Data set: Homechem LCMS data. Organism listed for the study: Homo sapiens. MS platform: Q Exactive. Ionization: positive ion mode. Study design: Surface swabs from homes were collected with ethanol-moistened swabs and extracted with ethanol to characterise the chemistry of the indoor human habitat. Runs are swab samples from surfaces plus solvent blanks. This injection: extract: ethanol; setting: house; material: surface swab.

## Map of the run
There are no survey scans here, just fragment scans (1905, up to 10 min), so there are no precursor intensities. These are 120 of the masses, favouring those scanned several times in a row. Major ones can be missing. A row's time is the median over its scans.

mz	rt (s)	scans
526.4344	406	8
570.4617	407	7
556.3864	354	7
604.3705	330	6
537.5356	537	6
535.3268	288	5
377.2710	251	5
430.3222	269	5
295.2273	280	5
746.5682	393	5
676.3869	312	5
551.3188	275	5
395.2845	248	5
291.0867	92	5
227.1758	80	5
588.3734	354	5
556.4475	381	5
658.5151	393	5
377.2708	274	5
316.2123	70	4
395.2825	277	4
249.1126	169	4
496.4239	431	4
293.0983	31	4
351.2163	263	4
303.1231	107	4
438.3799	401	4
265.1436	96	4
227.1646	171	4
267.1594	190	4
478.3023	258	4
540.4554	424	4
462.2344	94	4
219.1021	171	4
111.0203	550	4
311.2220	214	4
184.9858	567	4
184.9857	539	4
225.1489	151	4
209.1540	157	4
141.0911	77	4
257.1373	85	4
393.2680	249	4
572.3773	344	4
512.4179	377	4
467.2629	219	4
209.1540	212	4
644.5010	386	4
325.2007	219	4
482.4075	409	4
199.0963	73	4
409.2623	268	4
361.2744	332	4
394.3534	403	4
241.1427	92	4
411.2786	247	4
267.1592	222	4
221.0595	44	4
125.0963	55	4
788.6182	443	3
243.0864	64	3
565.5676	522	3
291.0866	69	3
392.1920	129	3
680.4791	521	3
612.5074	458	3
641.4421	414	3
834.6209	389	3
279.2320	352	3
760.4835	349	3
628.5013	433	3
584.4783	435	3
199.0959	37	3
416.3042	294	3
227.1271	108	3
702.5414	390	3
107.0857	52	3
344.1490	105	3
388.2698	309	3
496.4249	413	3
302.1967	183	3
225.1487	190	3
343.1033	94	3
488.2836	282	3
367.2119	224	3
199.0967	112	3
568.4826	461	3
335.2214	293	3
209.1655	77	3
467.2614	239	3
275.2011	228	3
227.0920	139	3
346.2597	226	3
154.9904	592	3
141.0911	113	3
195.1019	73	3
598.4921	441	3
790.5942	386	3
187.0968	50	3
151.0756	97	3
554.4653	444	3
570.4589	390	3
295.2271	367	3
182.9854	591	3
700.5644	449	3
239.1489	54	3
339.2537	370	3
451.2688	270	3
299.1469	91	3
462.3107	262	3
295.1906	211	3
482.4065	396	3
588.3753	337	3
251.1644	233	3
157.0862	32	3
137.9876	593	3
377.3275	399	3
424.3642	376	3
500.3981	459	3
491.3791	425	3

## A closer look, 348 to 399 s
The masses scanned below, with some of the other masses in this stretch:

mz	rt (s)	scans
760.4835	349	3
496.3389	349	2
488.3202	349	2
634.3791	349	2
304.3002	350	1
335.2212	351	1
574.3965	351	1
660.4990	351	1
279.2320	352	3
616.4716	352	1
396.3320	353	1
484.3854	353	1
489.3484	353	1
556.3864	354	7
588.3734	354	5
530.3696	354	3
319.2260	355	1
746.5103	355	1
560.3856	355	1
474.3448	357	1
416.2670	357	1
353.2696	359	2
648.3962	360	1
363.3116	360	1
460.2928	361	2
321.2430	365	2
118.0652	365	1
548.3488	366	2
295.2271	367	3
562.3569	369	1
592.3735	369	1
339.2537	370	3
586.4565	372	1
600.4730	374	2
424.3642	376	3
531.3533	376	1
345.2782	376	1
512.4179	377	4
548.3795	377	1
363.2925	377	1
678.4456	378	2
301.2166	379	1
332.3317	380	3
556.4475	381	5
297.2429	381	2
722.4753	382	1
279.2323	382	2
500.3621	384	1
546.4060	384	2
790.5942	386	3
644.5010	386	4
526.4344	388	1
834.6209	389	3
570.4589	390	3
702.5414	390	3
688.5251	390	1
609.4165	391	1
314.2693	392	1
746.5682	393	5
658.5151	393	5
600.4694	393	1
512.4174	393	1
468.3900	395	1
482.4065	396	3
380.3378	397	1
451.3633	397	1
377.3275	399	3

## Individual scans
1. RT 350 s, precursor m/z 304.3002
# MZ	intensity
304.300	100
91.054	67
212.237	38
Benzododecinium, CCCCCCCCCCCC[N+](C)(C)Cc1ccccc1 or a close isomer (C21H38N, [M]+). Likely class: Benzene and substituted derivatives.
Peak assignments: 91.054 = C7H7+; 212.237 = C14H30N+ (loss of C7H8); 304.300 = C21H38N+ (precursor)

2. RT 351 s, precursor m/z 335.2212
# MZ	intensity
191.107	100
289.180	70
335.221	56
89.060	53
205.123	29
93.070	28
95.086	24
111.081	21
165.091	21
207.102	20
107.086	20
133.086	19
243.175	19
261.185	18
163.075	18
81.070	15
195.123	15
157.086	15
C20H31O4+; most likely C20H30O4 as [M+H]+. No structure assigned.
Peak assignments: 81.070 = C6H9+; 93.070 = C7H9+; 95.086 = C7H11+; 107.086 = C8H11+; 111.081 = C7H11O+; 157.086 = C8H13O3+; 163.075 = C10H11O2+; 165.091 = C10H13O2+; 191.107 = C12H15O2+; 205.123 = C13H17O2+; 207.102 = C12H15O3+; 243.175 = C17H23O+ (loss of C3H8O3); 261.185 = C17H25O2+ (loss of C3H6O2); 289.180 = C18H25O3+ (loss of C2H6O); 335.221 = C20H31O4+ (precursor)

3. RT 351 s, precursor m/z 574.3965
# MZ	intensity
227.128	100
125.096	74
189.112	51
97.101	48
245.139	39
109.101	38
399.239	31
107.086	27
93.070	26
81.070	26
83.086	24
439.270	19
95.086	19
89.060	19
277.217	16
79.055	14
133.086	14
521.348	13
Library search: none. Tentative formulas, best first: C30H56NO9+ 0.77. Under C30H56NO9+: peaks explained: 521.348 C30H49O7+, 399.239 C21H35O7+, 277.217 C18H29O2+, 245.139 C12H21O5+, 227.128 C12H19O4+, 189.112 C9H17O4+, 109.101 C8H13+, 107.086 C8H11+, 97.101 C7H13+, 95.086 C7H11+, 93.070 C7H9+, 89.060 C4H9O2+, 83.086 C6H11+, 81.070 C6H9+, 79.055 C6H7+.

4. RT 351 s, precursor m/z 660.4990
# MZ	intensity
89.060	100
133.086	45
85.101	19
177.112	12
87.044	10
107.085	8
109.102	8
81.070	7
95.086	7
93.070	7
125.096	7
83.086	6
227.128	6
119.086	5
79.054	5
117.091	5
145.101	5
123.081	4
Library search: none. Formula: undetermined. Small ions: 119.086 C9H11+, 109.102 C8H13+, 107.085 C8H11+, 95.086 C7H11+, 93.070 C7H9+, 89.060 C4H9O2+, 87.044 C4H7O2+, 85.101 C6H13+, 83.086 C6H11+, 81.070 C6H9+. Possible markers: 89.060 (polyethylene glycol unit).

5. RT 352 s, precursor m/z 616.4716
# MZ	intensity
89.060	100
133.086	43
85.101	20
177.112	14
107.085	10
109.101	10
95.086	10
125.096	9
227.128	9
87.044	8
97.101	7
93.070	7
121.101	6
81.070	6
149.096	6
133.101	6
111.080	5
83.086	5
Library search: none. Formula: undetermined. Small ions: 149.096 C10H13O+, 111.080 C7H11O+, 109.101 C8H13+, 107.085 C8H11+, 97.101 C7H13+, 95.086 C7H11+, 93.070 C7H9+, 89.060 C4H9O2+, 87.044 C4H7O2+, 85.101 C6H13+, 81.070 C6H9+. Possible markers: 89.060 (polyethylene glycol unit).

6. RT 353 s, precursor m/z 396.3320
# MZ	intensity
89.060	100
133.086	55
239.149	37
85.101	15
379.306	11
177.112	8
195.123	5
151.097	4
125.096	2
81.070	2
Tentatively 2-[2-[2-[2-(2-decoxyethoxy)ethoxy]ethoxy]ethoxy]ethanol, CCCCCCCCCCOCCOCCOCCOCCOCCO or a related isomer (C20H42O6, [M+NH4]+). Likely class: Organooxygen compounds.
Peak assignments: 85.101 = C6H13+; 89.060 = C4H9O2+; 177.112 = C8H17O4+; 195.123 = C8H19O5+; 239.149 = C10H23O6+; 379.306 = C20H43O6+ (loss of NH3)

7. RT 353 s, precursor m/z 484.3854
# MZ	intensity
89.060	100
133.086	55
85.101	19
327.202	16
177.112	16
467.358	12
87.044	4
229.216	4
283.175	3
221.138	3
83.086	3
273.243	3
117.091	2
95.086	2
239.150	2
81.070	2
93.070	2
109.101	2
Tentatively CCCCCCCCCCOCCOCCOCCOCCOCCOCCOCCO or a related isomer (C24H50O8, [M+NH4]+). Likely class: Organooxygen compounds.
Peak assignments: 85.101 = C6H13+; 89.060 = C4H9O2+; 177.112 = C8H17O4+; 327.202 = C14H31O8+; 467.358 = C24H51O8+ (loss of NH3)

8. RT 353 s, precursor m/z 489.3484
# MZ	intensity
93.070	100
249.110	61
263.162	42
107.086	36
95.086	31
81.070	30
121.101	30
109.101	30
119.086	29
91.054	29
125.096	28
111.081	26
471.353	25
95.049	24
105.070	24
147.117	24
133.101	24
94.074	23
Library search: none. Formula: undetermined. Small ions: 147.117 C11H15+, 119.086 C9H11+, 111.081 C7H11O+, 109.101 C8H13+, 107.086 C8H11+, 105.070 C8H9+, 95.086 C7H11+, 95.049 C6H7O+, 93.070 C7H9+, 91.054 C7H7+, 81.070 C6H9+. Possible markers: 91.054 (benzyl or tropylium).

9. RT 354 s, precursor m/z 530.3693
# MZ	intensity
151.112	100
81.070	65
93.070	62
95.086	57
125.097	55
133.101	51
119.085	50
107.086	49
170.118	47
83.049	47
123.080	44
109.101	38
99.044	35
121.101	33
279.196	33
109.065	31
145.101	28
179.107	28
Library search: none. Tentative formulas, best first: C28H52NO8+ 0.77. Under C28H52NO8+: assigned product ions: 279.196 C17H27O3+, 179.107 C11H15O2+, 170.118 C9H16NO2+, 151.112 C10H15O+, 145.101 C11H13+, 119.085 C9H11+, 109.101 C8H13+, 109.065 C7H9O+, 107.086 C8H11+, 99.044 C5H7O2+, 95.086 C7H11+, 93.070 C7H9+, 83.049 C5H7O+, 81.070 C6H9+.

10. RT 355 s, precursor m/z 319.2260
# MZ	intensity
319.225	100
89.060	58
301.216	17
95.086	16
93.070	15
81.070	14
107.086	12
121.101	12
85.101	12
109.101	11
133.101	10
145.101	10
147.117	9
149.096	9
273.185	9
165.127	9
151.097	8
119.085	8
Ion formula probably C18H32NaO3+.
Peak assignments: 81.070 = C6H9+; 85.101 = C6H13+; 93.070 = C7H9+; 95.086 = C7H11+; 107.086 = C8H11+; 109.101 = C8H13+; 119.085 = C9H11+; 145.101 = C11H13+; 147.117 = C11H15+; 149.096 = C10H13O+; 165.127 = C11H17O+; 319.225 = C18H32NaO3+ (precursor)

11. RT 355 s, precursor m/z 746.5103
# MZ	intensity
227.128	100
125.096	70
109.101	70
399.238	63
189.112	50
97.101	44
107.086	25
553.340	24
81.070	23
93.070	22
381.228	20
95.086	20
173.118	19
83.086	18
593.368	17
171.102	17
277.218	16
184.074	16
Ion formula probably C39H72NO12+. This scan alone may not settle the call.
Peak assignments: 81.070 = C6H9+; 83.086 = C6H11+; 93.070 = C7H9+; 95.086 = C7H11+; 97.101 = C7H13+; 107.086 = C8H11+; 109.101 = C8H13+; 171.102 = C9H15O3+; 173.118 = C9H17O3+; 189.112 = C9H17O4+; 227.128 = C12H19O4+; 277.218 = C18H29O2+; 381.228 = C21H33O6+; 399.238 = C21H35O7+

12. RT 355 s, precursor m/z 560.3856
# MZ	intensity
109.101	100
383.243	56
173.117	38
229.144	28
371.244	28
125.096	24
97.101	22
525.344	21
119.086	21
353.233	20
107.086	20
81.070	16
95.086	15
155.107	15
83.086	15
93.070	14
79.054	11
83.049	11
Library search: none. Formula: undetermined. Small ions: 155.107 C9H15O2+, 119.086 C9H11+, 109.101 C8H13+, 107.086 C8H11+, 97.101 C7H13+, 95.086 C7H11+, 93.070 C7H9+, 83.086 C6H11+, 83.049 C5H7O+, 81.070 C6H9+, 79.054 C6H7+.

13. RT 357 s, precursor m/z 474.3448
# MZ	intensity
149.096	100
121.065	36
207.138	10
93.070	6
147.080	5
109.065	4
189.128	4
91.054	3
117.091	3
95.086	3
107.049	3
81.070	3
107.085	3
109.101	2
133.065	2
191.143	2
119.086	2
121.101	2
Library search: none. Tentative formulas, best first: C25H48NO7+ 0.40. Small ions: 149.096 C10H13O+, 121.065 C8H9O+, 93.070 C7H9+.

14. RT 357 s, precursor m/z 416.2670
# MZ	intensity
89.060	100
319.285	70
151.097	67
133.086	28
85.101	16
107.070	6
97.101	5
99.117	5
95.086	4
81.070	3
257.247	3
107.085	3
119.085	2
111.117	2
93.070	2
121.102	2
Tentatively 2-[2-(2-dodecoxyethoxy)ethoxy]ethyl hydrogen sulfate, CCCCCCCCCCCCOCCOCCOCCOS(=O)(=O)O or a related isomer (C18H38O7S, [M+NH4]+). Likely class: Organic sulfuric acids and derivatives.
Peak assignments: 85.101 = C6H13+; 89.060 = C4H9O2+; 97.101 = C7H13+; 99.117 = C7H15+; 107.070 = C4H11O3+; 151.097 = C6H15O4+; 319.285 = C18H39O4+ (loss of H3NO3S)

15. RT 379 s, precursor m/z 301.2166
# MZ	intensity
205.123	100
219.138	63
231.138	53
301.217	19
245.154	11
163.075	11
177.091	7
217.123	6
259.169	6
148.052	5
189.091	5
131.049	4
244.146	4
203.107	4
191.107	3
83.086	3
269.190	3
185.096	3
Ion formula probably C20H29O2+.
Peak assignments: 163.075 = C10H11O2+; 177.091 = C11H13O2+; 189.091 = C12H13O2+; 205.123 = C13H17O2+ (loss of C7H12); 217.123 = C14H17O2+ (loss of C6H12); 219.138 = C14H19O2+ (loss of C6H10); 231.138 = C15H19O2+ (loss of C5H10); 245.154 = C16H21O2+ (loss of C4H8); 259.169 = C17H23O2+ (loss of C3H6); 301.217 = C20H29O2+ (precursor)

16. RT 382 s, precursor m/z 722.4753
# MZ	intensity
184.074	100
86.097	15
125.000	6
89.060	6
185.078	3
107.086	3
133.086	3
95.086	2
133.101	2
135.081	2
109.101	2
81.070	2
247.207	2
Lipid: PC 32:6 (C40H68NO8P, [M+H]+).
Peak assignments: 86.097 = C5H12N+; 125.000 = C2H6O4P+; 184.074 = C5H15NO4P+

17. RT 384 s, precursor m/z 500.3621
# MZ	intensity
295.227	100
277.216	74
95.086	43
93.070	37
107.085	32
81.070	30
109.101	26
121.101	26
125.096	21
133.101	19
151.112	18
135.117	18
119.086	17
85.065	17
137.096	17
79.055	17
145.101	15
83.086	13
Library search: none. Formula: undetermined. Small ions: 151.112 C10H15O+, 145.101 C11H13+, 137.096 C9H13O+, 135.117 C10H15+, 119.086 C9H11+, 109.101 C8H13+, 107.085 C8H11+, 95.086 C7H11+, 93.070 C7H9+, 85.065 C5H9O+, 83.086 C6H11+, 81.070 C6H9+, 79.055 C6H7+.

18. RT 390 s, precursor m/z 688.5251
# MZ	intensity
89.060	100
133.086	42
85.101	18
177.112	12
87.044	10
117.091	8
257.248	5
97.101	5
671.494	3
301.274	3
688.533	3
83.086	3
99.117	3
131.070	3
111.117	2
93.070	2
C34H74NO12+; most likely C34H70O12 as [M+NH4]+. No structure assigned. Likely class: Organooxygen compounds.
Peak assignments: 85.101 = C6H13+; 87.044 = C4H7O2+; 89.060 = C4H9O2+; 97.101 = C7H13+; 117.091 = C6H13O2+; 177.112 = C8H17O4+; 257.248 = C16H33O2+
Chance of each structure for C34H70O12 [M+NH4]+: CCCCCCCCCCCCOCCOCCOCCOCCOCCOCCOCCOCCOCCOCCOCCO: 0.46; CCCCCCCCCCOCC(C)OCC(C)OCCOCCOCCOCCOCCOCCOCCOCCOCCO (in silico): 0.06; not listed: 0.48

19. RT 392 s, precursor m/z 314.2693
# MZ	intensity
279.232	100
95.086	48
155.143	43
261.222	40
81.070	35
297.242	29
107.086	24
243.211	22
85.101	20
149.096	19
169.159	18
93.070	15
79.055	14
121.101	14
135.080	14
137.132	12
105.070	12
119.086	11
Ion formula C18H36NO3+; adduct and structure open.
Peak assignments: 79.055 = C6H7+; 81.070 = C6H9+; 85.101 = C6H13+; 93.070 = C7H9+; 95.086 = C7H11+; 105.070 = C8H9+; 107.086 = C8H11+; 119.086 = C9H11+; 137.132 = C10H17+; 149.096 = C10H13O+; 155.143 = C10H19O+; 169.159 = C11H21O+; 243.211 = C18H27+; 261.222 = C18H29O+ (loss of 2 H2O + NH3); 279.232 = C18H31O2+ (loss of H2O + NH3); 297.242 = C18H33O3+ (loss of NH3)

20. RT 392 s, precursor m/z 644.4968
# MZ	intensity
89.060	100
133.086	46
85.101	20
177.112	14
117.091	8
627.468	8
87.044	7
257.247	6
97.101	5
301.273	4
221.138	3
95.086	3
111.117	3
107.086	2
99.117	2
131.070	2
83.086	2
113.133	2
Tentatively CCCCCCCCCCCCOCCOCCOCCOCCOCCOCCOCCOCCOCCOCCO or a related isomer (C32H66O11, [M+NH4]+). Likely class: Organooxygen compounds.
Peak assignments: 85.101 = C6H13+; 87.044 = C4H7O2+; 89.060 = C4H9O2+; 97.101 = C7H13+; 117.091 = C6H13O2+; 177.112 = C8H17O4+; 257.247 = C16H33O2+; 627.468 = C32H67O11+ (loss of NH3)

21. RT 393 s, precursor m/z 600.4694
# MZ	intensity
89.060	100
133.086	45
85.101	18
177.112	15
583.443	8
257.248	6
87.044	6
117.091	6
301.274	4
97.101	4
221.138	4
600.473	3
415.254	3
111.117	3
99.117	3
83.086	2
Tentatively CCCCCCCCCCOCC(C)OCC(C)OCCOCCOCCOCCOCCOCCOCCO or a related isomer (C30H62O10, [M+NH4]+). Likely class: Organooxygen compounds.
Peak assignments: 85.101 = C6H13+; 87.044 = C4H7O2+; 89.060 = C4H9O2+; 97.101 = C7H13+; 117.091 = C6H13O2+; 177.112 = C8H17O4+; 257.248 = C16H33O2+; 301.274 = C18H37O3+; 583.443 = C30H63O10+ (loss of NH3); 600.473 = C30H66NO10+ (precursor)

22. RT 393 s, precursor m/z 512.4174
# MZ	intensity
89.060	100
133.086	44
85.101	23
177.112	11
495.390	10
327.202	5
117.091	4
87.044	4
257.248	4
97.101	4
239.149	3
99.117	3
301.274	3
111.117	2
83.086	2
Likely Dodecylheptaglycol, CCCCCCCCCCCCOCCOCCOCCOCCOCCOCCOCCO or a close isomer (C26H54O8, [M+NH4]+). Likely class: Organooxygen compounds.
Peak assignments: 85.101 = C6H13+; 87.044 = C4H7O2+; 89.060 = C4H9O2+; 117.091 = C6H13O2+; 177.112 = C8H17O4+; 257.248 = C16H33O2+; 327.202 = C14H31O8+; 495.390 = C26H55O8+ (loss of NH3)

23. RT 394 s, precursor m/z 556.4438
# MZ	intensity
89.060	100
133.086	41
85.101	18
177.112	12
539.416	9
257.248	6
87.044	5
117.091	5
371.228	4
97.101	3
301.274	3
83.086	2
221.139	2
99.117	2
Tentatively Octaethylene glycol monododecyl ether, CCCCCCCCCCCCOCCOCCOCCOCCOCCOCCOCCOCCO or a related isomer (C28H58O9, [M+NH4]+). Likely class: Organooxygen compounds.
Peak assignments: 85.101 = C6H13+; 87.044 = C4H7O2+; 89.060 = C4H9O2+; 117.091 = C6H13O2+; 177.112 = C8H17O4+; 257.248 = C16H33O2+; 539.416 = C28H59O9+ (loss of NH3)

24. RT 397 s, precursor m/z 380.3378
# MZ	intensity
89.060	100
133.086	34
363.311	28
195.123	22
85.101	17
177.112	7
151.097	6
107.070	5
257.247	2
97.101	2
Likely 3,6,9,12-Tetraoxatetracosan-1-ol, CCCCCCCCCCCCOCCOCCOCCOCCO or a close isomer (C20H42O5, [M+NH4]+). Likely class: Organooxygen compounds.
Peak assignments: 85.101 = C6H13+; 107.070 = C4H11O3+; 151.097 = C6H15O4+; 195.123 = C8H19O5+; 363.311 = C20H43O5+ (loss of NH3)

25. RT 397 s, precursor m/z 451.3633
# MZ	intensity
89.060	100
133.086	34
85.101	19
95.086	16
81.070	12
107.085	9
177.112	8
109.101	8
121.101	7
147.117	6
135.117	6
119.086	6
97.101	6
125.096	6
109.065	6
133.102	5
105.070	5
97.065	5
Ion formula probably C24H51O7+. Another ion of the same compound would help confirm this.
Peak assignments: 81.070 = C6H9+; 85.101 = C6H13+; 95.086 = C7H11+; 97.065 = C6H9O+; 97.101 = C7H13+; 105.070 = C8H9+; 107.085 = C8H11+; 109.065 = C7H9O+; 109.101 = C8H13+; 119.086 = C9H11+; 135.117 = C10H15+; 147.117 = C11H15+

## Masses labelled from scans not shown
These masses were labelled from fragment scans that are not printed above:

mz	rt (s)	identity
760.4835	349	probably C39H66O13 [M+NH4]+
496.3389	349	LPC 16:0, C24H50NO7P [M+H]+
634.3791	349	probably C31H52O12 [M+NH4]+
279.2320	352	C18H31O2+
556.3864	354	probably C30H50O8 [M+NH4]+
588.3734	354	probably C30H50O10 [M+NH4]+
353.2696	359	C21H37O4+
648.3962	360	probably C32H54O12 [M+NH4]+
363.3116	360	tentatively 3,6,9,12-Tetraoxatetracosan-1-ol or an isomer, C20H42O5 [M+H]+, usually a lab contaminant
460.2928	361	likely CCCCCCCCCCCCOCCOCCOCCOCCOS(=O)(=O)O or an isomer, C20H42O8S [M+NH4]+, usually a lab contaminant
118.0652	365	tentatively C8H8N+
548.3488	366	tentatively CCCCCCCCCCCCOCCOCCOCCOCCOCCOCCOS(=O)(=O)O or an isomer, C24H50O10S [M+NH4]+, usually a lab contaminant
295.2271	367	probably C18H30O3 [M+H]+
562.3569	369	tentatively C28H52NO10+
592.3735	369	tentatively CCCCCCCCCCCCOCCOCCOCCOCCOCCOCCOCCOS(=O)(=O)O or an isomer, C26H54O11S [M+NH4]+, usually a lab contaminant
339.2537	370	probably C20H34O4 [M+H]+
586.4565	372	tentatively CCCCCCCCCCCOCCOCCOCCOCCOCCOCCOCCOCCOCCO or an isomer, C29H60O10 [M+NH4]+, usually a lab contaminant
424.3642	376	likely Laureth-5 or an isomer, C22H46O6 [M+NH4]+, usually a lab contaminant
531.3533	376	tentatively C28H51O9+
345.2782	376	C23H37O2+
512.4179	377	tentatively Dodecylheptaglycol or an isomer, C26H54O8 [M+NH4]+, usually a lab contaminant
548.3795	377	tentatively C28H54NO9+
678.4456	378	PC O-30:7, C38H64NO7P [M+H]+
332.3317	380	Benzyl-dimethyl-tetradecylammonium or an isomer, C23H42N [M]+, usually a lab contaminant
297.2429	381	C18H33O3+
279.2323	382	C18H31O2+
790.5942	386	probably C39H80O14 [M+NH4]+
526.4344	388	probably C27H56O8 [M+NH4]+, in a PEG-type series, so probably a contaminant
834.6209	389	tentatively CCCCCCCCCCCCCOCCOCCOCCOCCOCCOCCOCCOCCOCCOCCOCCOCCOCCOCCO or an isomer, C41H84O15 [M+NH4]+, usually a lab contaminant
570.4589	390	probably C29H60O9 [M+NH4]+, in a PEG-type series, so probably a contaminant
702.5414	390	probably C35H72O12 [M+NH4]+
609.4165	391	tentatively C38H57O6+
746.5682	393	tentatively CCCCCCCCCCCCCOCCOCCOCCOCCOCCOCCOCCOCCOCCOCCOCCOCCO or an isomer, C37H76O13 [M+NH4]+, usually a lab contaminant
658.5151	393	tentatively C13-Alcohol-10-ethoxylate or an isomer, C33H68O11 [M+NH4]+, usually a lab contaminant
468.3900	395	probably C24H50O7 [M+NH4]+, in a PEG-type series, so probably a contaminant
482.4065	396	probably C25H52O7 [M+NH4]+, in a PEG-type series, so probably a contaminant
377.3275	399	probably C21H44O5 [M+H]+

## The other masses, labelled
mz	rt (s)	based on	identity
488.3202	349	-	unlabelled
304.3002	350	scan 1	Benzododecinium or an isomer, C21H38N [M]+, usually a lab contaminant
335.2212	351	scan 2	probably C20H30O4 [M+H]+
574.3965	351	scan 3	unlabelled
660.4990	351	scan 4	unlabelled
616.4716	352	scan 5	unlabelled
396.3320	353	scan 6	tentatively 2-[2-[2-[2-(2-decoxyethoxy)ethoxy]ethoxy]ethoxy]ethanol or an isomer, C20H42O6 [M+NH4]+, usually a lab contaminant
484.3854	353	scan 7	tentatively CCCCCCCCCCOCCOCCOCCOCCOCCOCCOCCO or an isomer, C24H50O8 [M+NH4]+, usually a lab contaminant
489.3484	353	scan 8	unlabelled
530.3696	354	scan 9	unlabelled
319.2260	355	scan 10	tentatively C18H32NaO3+
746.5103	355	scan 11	tentatively C39H72NO12+
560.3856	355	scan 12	unlabelled
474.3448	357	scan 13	unlabelled
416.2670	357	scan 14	tentatively 2-[2-(2-dodecoxyethoxy)ethoxy]ethyl hydrogen sulfate or an isomer, C18H38O7S [M+NH4]+, usually a lab contaminant
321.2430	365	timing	probably [M+H-H2O]+ of the molecule that gives 339.2537 (C20H34O4)
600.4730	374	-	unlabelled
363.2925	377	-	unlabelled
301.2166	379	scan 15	tentatively C20H29O2+
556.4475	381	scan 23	tentatively Octaethylene glycol monododecyl ether or an isomer, C28H58O9 [M+NH4]+, usually a lab contaminant
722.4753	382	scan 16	PC 32:6, C40H68NO8P [M+H]+
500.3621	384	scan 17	unlabelled
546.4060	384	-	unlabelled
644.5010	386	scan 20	tentatively CCCCCCCCCCCCOCCOCCOCCOCCOCCOCCOCCOCCOCCOCCO or an isomer, C32H66O11 [M+NH4]+, usually a lab contaminant
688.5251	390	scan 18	probably C34H70O12 [M+NH4]+
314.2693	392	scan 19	C18H36NO3+
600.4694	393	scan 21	tentatively CCCCCCCCCCOCC(C)OCC(C)OCCOCCOCCOCCOCCOCCOCCO or an isomer, C30H62O10 [M+NH4]+, usually a lab contaminant
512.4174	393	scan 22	likely Dodecylheptaglycol or an isomer, C26H54O8 [M+NH4]+, usually a lab contaminant
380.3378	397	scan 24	likely 3,6,9,12-Tetraoxatetracosan-1-ol or an isomer, C20H42O5 [M+NH4]+, usually a lab contaminant
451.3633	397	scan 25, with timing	probably [M+H]+ of the molecule that gives 468.3900 (C24H50O7), in a PEG-type series, so probably a contaminant

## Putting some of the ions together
- At 370 s, 2 masses probably come from one molecule, C20H34O4: 339.2537 [M+H]+ and 321.2430 [M+H-H2O]+.
- At 395 s, 2 masses probably come from one molecule, C24H50O7, in a PEG-type series, so probably a contaminant: 468.3900 [M+NH4]+ and 451.3633 [M+H]+.